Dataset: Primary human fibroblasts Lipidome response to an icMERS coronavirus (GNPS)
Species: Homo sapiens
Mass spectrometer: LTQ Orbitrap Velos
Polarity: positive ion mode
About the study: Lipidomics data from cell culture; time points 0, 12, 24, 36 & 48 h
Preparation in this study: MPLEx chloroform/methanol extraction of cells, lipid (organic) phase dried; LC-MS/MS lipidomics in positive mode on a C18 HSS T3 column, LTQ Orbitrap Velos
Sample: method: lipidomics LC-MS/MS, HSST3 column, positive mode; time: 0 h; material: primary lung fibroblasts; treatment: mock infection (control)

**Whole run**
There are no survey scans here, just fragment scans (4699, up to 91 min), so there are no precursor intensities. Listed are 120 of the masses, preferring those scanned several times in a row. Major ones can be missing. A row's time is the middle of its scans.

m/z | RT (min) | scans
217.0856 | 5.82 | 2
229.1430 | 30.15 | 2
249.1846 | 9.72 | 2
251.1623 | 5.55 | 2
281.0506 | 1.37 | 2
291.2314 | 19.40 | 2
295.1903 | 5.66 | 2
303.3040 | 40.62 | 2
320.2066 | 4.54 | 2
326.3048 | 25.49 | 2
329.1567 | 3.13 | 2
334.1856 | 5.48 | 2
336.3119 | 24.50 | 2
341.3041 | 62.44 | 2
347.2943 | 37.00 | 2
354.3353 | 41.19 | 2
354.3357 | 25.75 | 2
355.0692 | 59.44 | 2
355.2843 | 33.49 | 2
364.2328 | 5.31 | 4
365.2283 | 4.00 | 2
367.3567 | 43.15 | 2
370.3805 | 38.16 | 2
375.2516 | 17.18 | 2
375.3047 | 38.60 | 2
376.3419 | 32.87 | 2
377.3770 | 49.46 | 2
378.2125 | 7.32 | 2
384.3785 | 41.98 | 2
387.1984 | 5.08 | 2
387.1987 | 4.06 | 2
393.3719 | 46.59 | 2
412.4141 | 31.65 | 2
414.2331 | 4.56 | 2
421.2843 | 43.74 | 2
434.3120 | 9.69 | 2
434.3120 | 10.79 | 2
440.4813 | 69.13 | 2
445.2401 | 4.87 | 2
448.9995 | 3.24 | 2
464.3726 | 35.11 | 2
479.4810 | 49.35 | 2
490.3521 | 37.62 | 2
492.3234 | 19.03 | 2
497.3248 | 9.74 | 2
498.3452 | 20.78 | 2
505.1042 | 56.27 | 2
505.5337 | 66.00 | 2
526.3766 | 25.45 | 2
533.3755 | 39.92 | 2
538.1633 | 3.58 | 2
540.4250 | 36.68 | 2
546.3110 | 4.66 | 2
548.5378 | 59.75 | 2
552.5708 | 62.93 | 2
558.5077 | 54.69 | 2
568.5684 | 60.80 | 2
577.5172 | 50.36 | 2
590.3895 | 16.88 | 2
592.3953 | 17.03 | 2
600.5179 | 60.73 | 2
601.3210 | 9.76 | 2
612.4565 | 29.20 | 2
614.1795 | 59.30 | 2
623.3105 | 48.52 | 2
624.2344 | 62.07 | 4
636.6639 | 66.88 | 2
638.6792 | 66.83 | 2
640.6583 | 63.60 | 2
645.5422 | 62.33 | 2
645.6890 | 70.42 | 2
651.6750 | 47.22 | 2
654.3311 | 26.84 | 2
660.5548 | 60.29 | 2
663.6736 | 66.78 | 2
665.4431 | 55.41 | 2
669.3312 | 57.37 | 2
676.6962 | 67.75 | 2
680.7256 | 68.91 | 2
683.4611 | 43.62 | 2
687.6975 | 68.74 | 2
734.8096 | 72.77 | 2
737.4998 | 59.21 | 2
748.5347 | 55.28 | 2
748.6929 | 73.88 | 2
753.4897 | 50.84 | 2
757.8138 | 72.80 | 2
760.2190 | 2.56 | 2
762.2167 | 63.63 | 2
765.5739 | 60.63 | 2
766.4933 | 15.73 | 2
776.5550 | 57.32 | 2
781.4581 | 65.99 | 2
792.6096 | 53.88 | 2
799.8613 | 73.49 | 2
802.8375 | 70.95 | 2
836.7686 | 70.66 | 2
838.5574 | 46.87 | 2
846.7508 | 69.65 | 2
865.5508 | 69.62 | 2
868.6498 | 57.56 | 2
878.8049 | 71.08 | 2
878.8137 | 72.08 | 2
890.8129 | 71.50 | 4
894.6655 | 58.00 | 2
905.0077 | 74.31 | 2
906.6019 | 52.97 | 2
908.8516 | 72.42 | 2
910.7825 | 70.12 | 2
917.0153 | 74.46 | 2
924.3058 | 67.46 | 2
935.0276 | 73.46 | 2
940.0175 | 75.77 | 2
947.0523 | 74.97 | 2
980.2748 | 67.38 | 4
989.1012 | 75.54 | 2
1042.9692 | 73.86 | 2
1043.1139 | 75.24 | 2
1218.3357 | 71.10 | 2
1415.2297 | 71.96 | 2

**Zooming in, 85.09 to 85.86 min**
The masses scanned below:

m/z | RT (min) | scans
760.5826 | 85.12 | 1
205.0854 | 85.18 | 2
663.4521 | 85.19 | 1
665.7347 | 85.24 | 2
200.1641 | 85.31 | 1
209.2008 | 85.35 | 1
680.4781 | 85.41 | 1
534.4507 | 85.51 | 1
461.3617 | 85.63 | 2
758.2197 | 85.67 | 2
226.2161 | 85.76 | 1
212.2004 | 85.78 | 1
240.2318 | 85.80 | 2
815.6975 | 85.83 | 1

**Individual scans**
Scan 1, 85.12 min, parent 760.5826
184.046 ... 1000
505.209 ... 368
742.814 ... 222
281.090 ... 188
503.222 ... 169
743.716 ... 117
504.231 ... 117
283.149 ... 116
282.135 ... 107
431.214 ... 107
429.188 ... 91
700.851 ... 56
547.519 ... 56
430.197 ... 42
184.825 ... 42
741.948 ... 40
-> Ion formula probably C42H83NO8P+.

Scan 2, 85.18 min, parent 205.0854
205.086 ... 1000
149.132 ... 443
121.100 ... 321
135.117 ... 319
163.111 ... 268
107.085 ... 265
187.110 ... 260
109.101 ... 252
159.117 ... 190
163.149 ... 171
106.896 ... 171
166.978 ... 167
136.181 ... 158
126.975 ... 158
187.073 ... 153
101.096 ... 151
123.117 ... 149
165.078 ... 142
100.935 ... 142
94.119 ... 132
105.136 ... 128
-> Ion formula probably C12H13O3+. This spectrum alone may not be enough to confirm it.

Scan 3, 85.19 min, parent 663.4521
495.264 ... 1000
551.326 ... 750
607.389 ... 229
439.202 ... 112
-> Likely Tris(2,4-di-tert-butylphenyl)phosphate, CC(C)(C)c1ccc(OP(=O)(Oc2ccc(C(C)(C)C)cc2C(C)(C)C)Oc2ccc(C(C)(C)C)cc2C(C)(C)C)c(C(C)(C)C)c1 or a close isomer (C42H63O4P, [M+H]+).
Ranked candidates for C42H63O4P [M+H]+: Tris(2,4-di-tert-butylphenyl)phosphate, CC(C)(C)c1ccc(OP(=O)(Oc2ccc(C(C)(C)C)cc2C(C)(C)C)Oc2ccc(C(C)(C)C)cc2C(C)(C)C)c(C(C)(C)C)c1 0.49; tris(3,5-ditert-butylphenyl) phosphate, CC(C)(C)c1cc(OP(=O)(Oc2cc(C(C)(C)C)cc(C(C)(C)C)c2)Oc2cc(C(C)(C)C)cc(C(C)(C)C)c2)cc(C(C)(C)C)c1 0.04; other 0.47
Fragment ions: 439.202 C26H32O4P+; 495.264 C30H40O4P+ (C12H24 lost); 551.326 C34H48O4P+ (C8H16 lost); 607.389 C38H56O4P+ (C4H8 lost)

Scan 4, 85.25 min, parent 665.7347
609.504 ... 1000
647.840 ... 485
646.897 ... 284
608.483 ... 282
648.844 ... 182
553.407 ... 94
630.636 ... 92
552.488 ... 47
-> Likely inorganic or metal-containing ion. A better scan would help confirm this.

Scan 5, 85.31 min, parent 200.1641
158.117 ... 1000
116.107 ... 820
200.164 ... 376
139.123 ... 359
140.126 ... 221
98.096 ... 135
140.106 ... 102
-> C11H22NO2+; most likely C11H21NO2 as [M+H]+. No structure assigned.
Fragment ions: 98.096 C6H12N+ (C5H10O2 lost); 116.107 C6H14NO+ (C5H8O lost); 140.106 C8H14NO+ (C3H8O lost); 158.117 C8H16NO2+ (C3H6 lost); 200.164 C11H22NO2+ (precursor)

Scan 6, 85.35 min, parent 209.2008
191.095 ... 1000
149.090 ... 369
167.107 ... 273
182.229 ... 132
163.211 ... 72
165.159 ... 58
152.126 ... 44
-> The ion is C13H25N2+. A better scan would help confirm this. Some main peaks are unassigned, so the spectrum may be mixed.

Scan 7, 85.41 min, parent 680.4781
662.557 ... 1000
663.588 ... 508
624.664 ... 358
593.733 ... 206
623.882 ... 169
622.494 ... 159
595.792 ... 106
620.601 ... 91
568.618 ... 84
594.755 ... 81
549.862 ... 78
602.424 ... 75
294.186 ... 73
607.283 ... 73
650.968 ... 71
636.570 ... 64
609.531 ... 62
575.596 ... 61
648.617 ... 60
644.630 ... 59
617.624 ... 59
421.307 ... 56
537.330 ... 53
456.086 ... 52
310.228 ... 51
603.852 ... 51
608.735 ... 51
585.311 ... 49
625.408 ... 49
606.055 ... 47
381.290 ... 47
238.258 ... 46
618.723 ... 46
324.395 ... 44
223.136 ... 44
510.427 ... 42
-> Ion formula probably C42H67NO4P+. Another ion of the same compound would help confirm this.

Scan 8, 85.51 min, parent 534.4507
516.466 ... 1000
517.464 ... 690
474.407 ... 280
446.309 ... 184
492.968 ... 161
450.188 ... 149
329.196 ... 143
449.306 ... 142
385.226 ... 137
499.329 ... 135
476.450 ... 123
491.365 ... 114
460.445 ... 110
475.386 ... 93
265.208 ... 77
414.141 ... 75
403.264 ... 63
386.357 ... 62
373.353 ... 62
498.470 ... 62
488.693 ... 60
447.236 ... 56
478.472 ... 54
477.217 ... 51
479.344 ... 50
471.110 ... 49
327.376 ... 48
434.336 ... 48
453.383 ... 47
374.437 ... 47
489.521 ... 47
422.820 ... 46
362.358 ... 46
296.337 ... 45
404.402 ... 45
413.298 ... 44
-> Ion formula probably C33H60NO4+. A better scan would help confirm this.

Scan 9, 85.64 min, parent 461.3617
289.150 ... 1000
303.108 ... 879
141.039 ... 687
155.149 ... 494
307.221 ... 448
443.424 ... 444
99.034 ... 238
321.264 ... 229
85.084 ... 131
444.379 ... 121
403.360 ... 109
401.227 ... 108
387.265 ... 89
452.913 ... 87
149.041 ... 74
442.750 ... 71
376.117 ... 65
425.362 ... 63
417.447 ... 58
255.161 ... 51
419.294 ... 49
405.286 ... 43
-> Ion formula probably C29H49O4+. A better scan would help confirm this. Some main peaks are unassigned, so the spectrum may be mixed.

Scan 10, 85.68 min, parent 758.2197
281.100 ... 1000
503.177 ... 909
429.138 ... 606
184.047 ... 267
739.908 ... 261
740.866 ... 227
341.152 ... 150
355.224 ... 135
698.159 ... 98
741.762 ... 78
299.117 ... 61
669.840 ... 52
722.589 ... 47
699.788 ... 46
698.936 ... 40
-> Likely siloxane background ion. A better scan would help confirm this.

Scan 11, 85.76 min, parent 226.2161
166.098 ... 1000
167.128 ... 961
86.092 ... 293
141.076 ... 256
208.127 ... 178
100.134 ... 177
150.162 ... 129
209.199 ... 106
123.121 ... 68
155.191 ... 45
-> Ion formula probably C14H28NO+. A better scan would help confirm this. Some main peaks are unassigned, so the spectrum may be mixed.

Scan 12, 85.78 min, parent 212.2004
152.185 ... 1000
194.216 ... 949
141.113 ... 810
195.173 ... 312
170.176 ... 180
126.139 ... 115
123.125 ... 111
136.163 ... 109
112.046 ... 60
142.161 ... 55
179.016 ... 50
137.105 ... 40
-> Ion formula probably C13H26NO+. Some main peaks are unassigned, so the spectrum may be mixed.

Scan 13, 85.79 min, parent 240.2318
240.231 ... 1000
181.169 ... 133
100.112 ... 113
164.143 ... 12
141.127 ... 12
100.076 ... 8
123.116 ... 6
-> Ion formula probably C15H30NO+.

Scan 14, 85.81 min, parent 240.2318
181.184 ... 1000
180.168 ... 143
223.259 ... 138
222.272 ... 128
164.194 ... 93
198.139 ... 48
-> Ion formula probably C15H30NO+. A better scan would help confirm this.

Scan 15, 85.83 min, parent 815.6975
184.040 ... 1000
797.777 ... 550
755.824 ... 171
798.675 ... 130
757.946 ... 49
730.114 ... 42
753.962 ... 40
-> Ion formula probably C47H96N2O6P+.

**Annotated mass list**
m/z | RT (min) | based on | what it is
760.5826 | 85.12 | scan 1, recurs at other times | tentatively C42H83NO8P+ (perhaps background, or a peak's tail)
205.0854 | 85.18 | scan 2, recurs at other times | tentatively C12H13O3+ (perhaps background, or a peak's tail)
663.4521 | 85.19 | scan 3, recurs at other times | likely Tris(2,4-di-tert-butylphenyl)phosphate or an isomer, C42H63O4P [M+H]+, usually a lab contaminant (perhaps background, or a peak's tail)
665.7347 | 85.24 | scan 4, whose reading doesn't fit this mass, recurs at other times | unknown (perhaps background, or a peak's tail)
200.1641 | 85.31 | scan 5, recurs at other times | probably C11H21NO2 [M+H]+ (perhaps background, or a peak's tail)
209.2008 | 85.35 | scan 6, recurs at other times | probably C13H25N2+ (the spectrum may be mixed) (perhaps background, or a peak's tail)
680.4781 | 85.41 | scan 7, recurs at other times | tentatively C42H67NO4P+ (perhaps background, or a peak's tail)
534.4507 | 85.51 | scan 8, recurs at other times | tentatively C33H60NO4+ (perhaps background, or a peak's tail)
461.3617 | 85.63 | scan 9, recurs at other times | tentatively C29H49O4+ (the spectrum may be mixed) (perhaps background, or a peak's tail)
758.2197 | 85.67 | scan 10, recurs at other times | probably a siloxane background ion (perhaps background, or a peak's tail)
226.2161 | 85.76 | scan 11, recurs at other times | tentatively C14H28NO+ (the spectrum may be mixed) (perhaps background, or a peak's tail)
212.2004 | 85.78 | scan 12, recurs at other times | tentatively C13H26NO+ (the spectrum may be mixed) (perhaps background, or a peak's tail)
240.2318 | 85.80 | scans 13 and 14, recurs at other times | tentatively C15H30NO+ (perhaps background, or a peak's tail)
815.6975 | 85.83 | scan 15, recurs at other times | tentatively C47H96N2O6P+ (perhaps background, or a peak's tail)